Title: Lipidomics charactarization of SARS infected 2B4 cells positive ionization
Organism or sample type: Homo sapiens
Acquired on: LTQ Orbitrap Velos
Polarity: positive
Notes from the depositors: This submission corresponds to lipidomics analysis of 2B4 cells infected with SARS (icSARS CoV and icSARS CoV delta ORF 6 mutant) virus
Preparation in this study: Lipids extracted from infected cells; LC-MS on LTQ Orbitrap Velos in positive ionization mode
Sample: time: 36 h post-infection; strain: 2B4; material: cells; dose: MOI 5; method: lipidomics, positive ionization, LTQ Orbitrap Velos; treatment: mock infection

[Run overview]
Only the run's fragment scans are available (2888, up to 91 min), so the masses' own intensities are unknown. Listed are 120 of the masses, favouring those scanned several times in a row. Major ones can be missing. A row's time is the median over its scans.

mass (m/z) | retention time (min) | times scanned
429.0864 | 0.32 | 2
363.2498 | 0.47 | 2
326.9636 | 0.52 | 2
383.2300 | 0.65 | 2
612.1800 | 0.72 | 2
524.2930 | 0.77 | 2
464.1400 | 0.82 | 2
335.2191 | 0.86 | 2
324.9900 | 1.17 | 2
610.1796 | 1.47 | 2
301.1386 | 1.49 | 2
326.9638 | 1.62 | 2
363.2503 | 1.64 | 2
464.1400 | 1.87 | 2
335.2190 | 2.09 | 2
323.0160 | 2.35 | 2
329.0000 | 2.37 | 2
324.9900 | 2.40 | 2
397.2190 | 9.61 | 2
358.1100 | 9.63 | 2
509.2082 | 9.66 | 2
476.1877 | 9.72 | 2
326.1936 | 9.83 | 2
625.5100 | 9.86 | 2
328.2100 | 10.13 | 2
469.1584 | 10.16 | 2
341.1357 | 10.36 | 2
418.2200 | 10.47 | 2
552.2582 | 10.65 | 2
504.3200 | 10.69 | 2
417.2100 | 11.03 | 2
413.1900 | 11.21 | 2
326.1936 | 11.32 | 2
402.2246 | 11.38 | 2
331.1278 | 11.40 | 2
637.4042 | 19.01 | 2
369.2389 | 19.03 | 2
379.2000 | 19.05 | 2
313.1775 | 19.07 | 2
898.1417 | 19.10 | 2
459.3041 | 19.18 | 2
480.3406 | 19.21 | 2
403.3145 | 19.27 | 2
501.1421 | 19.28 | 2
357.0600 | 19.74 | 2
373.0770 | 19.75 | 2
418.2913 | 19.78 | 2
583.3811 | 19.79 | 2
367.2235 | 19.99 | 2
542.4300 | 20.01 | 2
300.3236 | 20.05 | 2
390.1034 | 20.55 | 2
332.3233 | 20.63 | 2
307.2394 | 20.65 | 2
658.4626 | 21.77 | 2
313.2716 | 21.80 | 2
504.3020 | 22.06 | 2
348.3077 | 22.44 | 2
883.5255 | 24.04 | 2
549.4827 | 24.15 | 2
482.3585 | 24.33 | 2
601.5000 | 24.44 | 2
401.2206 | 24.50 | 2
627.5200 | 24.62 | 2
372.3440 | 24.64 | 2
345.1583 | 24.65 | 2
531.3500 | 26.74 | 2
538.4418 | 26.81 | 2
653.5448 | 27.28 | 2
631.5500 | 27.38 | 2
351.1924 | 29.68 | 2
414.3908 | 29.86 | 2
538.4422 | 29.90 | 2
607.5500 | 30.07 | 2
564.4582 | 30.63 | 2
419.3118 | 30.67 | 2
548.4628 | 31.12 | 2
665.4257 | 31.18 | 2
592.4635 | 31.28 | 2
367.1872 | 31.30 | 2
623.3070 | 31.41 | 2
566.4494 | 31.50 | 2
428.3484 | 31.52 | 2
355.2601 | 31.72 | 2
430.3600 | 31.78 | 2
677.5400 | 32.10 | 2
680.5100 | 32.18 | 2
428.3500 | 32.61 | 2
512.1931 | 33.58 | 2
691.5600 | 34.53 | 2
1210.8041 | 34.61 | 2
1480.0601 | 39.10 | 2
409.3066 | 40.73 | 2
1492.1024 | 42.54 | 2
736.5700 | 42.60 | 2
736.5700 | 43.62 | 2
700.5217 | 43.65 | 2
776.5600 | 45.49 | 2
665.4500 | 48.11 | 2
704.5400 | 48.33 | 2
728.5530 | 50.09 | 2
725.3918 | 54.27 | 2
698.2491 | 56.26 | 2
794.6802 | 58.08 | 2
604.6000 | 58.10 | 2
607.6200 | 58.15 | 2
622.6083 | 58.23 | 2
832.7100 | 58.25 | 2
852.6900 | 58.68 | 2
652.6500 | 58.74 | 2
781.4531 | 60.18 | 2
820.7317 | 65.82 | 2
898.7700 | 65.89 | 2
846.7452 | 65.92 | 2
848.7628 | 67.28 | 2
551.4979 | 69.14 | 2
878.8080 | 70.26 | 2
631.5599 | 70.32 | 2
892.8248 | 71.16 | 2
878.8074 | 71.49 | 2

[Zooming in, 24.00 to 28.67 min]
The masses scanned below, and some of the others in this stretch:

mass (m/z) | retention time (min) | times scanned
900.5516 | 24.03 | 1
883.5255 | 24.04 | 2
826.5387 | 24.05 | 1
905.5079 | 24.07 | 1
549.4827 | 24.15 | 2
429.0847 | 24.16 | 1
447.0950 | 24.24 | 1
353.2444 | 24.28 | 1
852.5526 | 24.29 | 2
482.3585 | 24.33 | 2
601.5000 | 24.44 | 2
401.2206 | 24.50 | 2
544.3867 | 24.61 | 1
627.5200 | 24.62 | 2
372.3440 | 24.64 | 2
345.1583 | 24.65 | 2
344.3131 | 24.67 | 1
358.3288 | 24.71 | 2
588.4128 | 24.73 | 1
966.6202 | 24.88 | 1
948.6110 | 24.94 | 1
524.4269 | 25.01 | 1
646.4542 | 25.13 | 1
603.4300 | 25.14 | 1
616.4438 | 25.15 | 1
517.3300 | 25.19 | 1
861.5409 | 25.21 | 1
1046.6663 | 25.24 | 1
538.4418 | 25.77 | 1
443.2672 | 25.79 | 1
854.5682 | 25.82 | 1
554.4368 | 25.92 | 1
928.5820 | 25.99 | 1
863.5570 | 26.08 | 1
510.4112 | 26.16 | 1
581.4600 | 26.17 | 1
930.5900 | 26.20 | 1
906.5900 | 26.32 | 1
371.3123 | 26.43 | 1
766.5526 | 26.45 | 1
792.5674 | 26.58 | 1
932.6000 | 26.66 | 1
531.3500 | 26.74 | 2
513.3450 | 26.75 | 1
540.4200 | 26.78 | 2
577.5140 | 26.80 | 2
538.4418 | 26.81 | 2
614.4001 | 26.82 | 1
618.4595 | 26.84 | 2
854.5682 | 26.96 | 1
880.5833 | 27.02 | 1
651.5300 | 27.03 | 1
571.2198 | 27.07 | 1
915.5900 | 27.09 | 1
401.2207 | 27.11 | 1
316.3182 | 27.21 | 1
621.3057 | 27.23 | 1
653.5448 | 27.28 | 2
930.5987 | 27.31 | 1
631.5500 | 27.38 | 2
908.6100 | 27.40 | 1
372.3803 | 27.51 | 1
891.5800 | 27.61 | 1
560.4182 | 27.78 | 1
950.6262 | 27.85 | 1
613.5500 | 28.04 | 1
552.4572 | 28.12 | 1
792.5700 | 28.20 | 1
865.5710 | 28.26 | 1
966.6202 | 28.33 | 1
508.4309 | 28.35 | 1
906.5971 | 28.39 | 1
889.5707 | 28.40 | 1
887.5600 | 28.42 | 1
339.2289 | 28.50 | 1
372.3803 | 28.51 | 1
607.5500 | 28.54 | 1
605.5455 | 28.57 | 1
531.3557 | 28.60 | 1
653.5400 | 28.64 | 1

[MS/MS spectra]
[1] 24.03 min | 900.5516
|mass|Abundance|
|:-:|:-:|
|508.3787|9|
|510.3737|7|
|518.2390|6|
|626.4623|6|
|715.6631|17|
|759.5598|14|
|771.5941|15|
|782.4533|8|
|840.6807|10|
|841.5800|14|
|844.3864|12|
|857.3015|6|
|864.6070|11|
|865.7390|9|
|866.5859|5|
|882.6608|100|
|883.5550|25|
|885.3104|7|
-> Best ion formula, uncertain: C47H83NO13P+. Another ion of the same compound would help confirm this.

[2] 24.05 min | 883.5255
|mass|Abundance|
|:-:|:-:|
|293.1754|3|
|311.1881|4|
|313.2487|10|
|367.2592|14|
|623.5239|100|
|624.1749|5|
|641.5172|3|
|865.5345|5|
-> The ion is C47H80O13P+. A better scan would help confirm this.

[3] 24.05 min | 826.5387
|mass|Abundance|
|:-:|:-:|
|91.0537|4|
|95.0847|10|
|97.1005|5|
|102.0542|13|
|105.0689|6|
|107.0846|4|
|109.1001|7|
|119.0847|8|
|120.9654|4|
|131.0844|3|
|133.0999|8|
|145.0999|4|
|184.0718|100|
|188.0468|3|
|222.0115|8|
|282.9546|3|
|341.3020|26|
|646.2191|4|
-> By mass alone: 133.0999 C10H13+, 119.0847 C9H11+, 109.1001 C8H13+, 105.0689 C8H9+, 102.0542 C4H8NO2+, 95.0847 C7H11+.

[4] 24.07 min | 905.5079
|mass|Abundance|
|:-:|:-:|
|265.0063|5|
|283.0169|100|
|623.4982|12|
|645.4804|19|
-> Lipid PI 38:6 (C47H79O13P, [M+Na]+); chains and positions are not fixed.
Peaks:
- 283.0169 C6H13NaO9P+
- 265.0063 C6H11NaO8P+

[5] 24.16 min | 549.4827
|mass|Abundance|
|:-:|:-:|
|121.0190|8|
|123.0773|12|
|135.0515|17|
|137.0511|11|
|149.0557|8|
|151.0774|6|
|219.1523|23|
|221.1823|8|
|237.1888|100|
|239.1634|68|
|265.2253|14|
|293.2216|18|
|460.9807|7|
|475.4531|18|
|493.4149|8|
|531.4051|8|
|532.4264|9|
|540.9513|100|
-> The ion is C35H65O4+. A better scan would help confirm this.

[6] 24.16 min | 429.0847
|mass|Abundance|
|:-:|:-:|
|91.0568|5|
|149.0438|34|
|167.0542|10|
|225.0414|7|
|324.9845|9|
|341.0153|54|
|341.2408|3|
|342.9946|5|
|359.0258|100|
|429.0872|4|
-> Reads as siloxane background ion.

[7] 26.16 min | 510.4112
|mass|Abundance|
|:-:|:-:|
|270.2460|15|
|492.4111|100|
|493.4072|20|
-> Best ion formula, uncertain: C30H56NO5+. Some main peaks are unassigned, so the spectrum may be mixed.

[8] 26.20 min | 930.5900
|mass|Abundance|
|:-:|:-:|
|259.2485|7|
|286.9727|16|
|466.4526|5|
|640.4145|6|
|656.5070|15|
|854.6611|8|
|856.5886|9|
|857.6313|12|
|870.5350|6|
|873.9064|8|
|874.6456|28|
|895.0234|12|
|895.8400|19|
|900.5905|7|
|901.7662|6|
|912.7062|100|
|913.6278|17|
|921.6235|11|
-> Best ion formula, uncertain: C49H87NO13P+. What was isolated is the M+2 isotope of that ion.

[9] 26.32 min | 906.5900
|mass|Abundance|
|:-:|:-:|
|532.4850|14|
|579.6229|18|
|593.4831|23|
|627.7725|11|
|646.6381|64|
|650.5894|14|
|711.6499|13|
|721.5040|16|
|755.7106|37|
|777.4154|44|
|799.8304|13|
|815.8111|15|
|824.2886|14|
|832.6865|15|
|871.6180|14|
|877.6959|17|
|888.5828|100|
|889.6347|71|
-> Losses from the precursor: H2O to 888.5828.

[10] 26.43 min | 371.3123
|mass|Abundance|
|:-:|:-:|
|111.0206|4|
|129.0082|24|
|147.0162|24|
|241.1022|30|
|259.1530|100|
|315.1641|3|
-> The ion is C22H43O4+. A better scan would help confirm this. Some main peaks are unassigned, so the spectrum may be mixed.

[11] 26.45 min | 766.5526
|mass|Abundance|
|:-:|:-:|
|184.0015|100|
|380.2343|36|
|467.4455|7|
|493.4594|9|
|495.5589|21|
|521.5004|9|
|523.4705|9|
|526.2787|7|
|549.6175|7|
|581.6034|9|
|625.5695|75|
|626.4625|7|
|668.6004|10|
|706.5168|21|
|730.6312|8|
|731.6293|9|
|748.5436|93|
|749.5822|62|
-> Best ion formula, uncertain: C40H81NO10P+. A better scan would help confirm this.

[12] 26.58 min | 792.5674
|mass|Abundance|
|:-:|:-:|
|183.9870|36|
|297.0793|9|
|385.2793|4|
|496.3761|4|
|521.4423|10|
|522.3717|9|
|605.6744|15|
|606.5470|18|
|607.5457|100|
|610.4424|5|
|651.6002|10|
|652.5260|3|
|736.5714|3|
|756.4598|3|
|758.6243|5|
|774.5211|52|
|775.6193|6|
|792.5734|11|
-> Best ion formula, uncertain: C42H83NO10P+. A better scan would help confirm this.

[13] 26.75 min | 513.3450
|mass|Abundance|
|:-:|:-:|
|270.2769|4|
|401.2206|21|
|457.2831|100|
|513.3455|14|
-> Best ion formula, uncertain: C32H50O3P+.
Peaks:
- 513.3455 C32H50O3P+ (precursor)
- 457.2831 C28H42O3P+ loss of C4H8
- 401.2206 C24H34O3P+ loss of C8H16
Structure candidates for C32H49O3P [M+H]+, most likely first:
- CC(C)COp1oc2c(C(C)(C)C)cc(C(C)(C)C)cc2c2cc(C(C)(C)C)cc(C(C)(C)C)c2o1 (0.12)
- CCCCOp1oc2c(C(C)(C)C)cc(C(C)(C)C)cc2c2cc(C(C)(C)C)cc(C(C)(C)C)c2o1 (in silico) (0.08)
- CC(C)COp1oc2c(CC(C)C)cc(CC(C)C)cc2c2cc(CC(C)C)cc(CC(C)C)c2o1 (0.04)
- none of these (0.76)

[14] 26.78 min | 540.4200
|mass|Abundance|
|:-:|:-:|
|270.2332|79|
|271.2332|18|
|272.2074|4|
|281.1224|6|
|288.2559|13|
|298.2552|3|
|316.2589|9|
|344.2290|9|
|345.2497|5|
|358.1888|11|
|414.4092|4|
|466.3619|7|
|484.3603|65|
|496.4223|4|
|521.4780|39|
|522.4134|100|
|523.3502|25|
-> Candidate ion formulas, none certain: C31H58NO6+, score 0.17.

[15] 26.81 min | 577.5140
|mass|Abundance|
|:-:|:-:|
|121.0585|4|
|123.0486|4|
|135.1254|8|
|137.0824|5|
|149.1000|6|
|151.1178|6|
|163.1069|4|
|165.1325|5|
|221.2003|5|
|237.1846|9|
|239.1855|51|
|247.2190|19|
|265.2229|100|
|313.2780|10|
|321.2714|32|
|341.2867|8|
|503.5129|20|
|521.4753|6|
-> The ion is C37H69O4+. A better scan would help confirm this.

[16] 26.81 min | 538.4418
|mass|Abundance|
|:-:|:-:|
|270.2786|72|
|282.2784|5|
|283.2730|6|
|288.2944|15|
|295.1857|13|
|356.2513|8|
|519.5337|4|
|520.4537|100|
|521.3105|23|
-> Best ion formula, uncertain: C32H60NO5+. A better scan would help confirm this.

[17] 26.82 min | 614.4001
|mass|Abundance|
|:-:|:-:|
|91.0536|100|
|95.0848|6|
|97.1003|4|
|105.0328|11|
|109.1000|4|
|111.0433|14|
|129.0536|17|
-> Likely formula C36H52O7 ([M+NH4]+, ion C36H56NO7+).
Peaks:
- 129.0536 C6H9O3+
- 111.0433 C6H7O2+
- 109.1000 C8H13+
- 105.0328 C7H5O+
- 95.0848 C7H11+
- 91.0536 C7H7+

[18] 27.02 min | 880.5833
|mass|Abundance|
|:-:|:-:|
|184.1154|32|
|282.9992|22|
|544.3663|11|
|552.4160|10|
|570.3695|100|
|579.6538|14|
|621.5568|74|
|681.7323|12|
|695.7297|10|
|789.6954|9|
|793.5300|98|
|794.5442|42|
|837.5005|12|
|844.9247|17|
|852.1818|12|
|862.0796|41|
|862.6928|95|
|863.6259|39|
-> Best ion formula, uncertain: C45H87NO13P+.

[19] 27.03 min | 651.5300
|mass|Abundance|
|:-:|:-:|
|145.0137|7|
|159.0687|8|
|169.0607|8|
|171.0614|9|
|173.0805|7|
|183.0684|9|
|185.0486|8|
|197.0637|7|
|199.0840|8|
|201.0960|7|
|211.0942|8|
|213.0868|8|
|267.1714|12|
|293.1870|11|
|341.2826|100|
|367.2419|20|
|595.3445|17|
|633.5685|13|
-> Best ion formula, uncertain: C43H71O4+.
Peaks:
- 341.2826 C24H37O+
- 293.1870 C21H25O+
- 267.1714 C19H23O+
- 211.0942 C11H15O4+
- 173.0805 C8H13O4+

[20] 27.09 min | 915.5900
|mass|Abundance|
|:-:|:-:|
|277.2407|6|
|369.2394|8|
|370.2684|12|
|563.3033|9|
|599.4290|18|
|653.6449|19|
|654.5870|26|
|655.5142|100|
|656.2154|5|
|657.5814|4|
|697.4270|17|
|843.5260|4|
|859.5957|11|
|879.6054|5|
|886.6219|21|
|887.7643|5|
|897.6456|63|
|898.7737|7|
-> Best ion formula, uncertain: C49H88O13P+. A better scan would help confirm this.

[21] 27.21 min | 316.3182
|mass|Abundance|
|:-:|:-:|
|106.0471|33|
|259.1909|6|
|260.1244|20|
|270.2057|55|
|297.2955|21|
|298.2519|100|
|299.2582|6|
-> Best ion formula, uncertain: C19H42NO2+.

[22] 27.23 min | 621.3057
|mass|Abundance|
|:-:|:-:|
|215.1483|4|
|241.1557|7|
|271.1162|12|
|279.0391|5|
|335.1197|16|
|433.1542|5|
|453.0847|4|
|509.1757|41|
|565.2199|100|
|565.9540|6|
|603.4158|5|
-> The ion is C33H51O7P2+. A better scan would help confirm this. Some main peaks are unassigned, so the spectrum may be mixed.

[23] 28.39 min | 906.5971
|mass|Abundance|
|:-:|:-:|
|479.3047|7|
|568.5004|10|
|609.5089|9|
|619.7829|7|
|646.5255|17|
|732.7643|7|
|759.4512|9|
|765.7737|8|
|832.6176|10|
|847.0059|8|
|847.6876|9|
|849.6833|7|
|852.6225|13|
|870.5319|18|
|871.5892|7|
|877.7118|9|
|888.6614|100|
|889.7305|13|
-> Best ion formula, uncertain: C47H89NO13P+. Another ion of the same compound would help confirm this. Some main peaks are unassigned, so the spectrum may be mixed.

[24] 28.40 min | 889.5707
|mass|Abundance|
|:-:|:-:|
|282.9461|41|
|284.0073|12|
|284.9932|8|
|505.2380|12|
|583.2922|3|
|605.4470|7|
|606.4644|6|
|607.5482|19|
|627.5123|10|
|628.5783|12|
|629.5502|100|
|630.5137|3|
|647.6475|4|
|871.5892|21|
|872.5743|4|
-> Best ion formula, uncertain: C47H86O13P+.

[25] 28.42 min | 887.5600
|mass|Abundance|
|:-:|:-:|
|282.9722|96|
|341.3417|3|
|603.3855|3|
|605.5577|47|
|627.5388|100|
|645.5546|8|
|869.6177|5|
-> Best ion formula, uncertain: C47H84O13P+. A better scan would help confirm this.

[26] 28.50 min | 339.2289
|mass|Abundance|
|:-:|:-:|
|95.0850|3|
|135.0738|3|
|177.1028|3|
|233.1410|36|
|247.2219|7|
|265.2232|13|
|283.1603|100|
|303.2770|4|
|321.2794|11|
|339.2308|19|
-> The ion is C23H31O2+. A better scan would help confirm this. Some main peaks are unassigned, so the spectrum may be mixed.

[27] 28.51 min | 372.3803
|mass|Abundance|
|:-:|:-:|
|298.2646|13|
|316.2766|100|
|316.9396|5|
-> Best ion formula, uncertain: C23H50NO2+. Some main peaks are unassigned, so the spectrum may be mixed.

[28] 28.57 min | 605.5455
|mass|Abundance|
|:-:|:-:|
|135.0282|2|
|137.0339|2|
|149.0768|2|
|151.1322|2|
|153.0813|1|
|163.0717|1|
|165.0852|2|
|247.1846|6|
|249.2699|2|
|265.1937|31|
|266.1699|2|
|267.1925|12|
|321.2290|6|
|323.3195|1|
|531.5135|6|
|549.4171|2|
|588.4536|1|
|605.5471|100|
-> The ion is C39H73O4+. A better scan would help confirm this.
Peaks:
- 605.5471 C39H73O4+ (precursor)
- 265.1937 C20H25+

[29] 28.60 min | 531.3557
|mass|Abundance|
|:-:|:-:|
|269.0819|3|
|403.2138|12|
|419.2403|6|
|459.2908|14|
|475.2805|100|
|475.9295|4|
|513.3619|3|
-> Best ion formula, uncertain: C32H52O4P+. A better scan would help confirm this. Some main peaks are unassigned, so the spectrum may be mixed.

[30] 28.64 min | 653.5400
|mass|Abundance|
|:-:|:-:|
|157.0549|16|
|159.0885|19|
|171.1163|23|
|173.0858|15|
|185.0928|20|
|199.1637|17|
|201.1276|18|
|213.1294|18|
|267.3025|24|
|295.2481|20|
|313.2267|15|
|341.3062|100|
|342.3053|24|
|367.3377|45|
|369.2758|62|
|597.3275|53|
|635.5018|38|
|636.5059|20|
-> No annotation.

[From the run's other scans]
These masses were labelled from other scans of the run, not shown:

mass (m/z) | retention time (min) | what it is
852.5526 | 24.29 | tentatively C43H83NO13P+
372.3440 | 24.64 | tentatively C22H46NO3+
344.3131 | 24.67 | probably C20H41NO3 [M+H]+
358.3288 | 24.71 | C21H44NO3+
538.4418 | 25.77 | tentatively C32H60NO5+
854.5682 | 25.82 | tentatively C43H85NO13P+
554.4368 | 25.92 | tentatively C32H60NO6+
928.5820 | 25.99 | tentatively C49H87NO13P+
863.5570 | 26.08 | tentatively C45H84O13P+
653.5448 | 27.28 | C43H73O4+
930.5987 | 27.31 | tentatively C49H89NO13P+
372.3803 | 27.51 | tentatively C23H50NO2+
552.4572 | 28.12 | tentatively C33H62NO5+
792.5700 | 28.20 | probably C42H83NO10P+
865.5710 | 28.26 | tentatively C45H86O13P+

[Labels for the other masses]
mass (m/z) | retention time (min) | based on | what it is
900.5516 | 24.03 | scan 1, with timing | probably [M+NH4]+ of the molecule that gives 905.5079 (PI 38:6)
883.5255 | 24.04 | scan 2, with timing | probably [M+H]+ of the molecule that gives 905.5079 (PI 38:6)
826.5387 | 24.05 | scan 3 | unknown
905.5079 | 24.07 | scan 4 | PI 38:6, C47H79O13P [M+Na]+
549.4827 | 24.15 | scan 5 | probably C35H65O4+
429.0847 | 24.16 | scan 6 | probably a siloxane background ion
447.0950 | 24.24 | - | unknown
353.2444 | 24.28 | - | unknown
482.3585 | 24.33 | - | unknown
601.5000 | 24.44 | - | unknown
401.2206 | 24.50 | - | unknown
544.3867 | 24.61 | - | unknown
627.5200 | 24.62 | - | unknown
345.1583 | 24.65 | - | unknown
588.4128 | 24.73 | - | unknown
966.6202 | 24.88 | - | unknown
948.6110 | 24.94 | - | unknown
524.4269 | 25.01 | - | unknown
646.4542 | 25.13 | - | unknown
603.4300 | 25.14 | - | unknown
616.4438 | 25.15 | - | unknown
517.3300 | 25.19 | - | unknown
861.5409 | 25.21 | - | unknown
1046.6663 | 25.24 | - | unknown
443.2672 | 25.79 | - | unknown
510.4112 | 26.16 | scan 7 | tentatively C30H56NO5+ (the spectrum may be mixed)
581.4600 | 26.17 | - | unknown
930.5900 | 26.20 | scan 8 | perhaps an isotope peak of C49H87NO13P+
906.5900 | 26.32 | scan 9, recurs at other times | unknown (perhaps background, or a peak's tail)
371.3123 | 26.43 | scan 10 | probably C22H43O4+ (the spectrum may be mixed)
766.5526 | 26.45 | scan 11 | tentatively C40H81NO10P+
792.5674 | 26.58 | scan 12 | tentatively C42H83NO10P+
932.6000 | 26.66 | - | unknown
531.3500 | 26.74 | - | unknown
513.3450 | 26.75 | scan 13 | tentatively C32H50O3P+
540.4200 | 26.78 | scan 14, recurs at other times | unknown (perhaps background, or a peak's tail)
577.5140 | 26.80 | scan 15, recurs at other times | probably C37H69O4+ (perhaps background, or a peak's tail)
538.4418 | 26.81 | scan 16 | tentatively C32H60NO5+
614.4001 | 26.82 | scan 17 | probably C36H52O7 [M+NH4]+
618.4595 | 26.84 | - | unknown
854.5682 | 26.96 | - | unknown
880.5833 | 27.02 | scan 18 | tentatively C45H87NO13P+
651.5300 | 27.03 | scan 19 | tentatively C43H71O4+
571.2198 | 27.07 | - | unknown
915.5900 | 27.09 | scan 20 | tentatively C49H88O13P+
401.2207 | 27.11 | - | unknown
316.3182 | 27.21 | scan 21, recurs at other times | tentatively C19H42NO2+ (perhaps background, or a peak's tail)
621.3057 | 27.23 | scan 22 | probably C33H51O7P2+ (the spectrum may be mixed)
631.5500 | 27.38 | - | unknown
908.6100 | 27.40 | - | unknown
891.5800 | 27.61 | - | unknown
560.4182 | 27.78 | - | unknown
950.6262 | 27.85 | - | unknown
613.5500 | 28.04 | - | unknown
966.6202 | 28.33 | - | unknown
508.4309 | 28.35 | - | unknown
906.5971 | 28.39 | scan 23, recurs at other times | tentatively C47H89NO13P+ (the spectrum may be mixed) (perhaps background, or a peak's tail)
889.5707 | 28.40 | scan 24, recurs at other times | tentatively C47H86O13P+ (perhaps background, or a peak's tail)
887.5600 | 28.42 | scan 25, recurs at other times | tentatively C47H84O13P+ (perhaps background, or a peak's tail)
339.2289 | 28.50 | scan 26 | probably C23H31O2+ (the spectrum may be mixed)
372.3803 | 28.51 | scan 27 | tentatively C23H50NO2+ (the spectrum may be mixed)
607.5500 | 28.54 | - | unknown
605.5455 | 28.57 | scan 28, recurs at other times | probably C39H73O4+ (perhaps background, or a peak's tail)
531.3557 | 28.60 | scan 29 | tentatively C32H52O4P+ (the spectrum may be mixed)
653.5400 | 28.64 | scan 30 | unknown

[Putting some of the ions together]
- At 24.07 min, 3 masses probably come from one molecule, PI 38:6 (C47H79O13P): 905.5079 [M+Na]+, 883.5255 [M+H]+ and 900.5516 [M+NH4]+.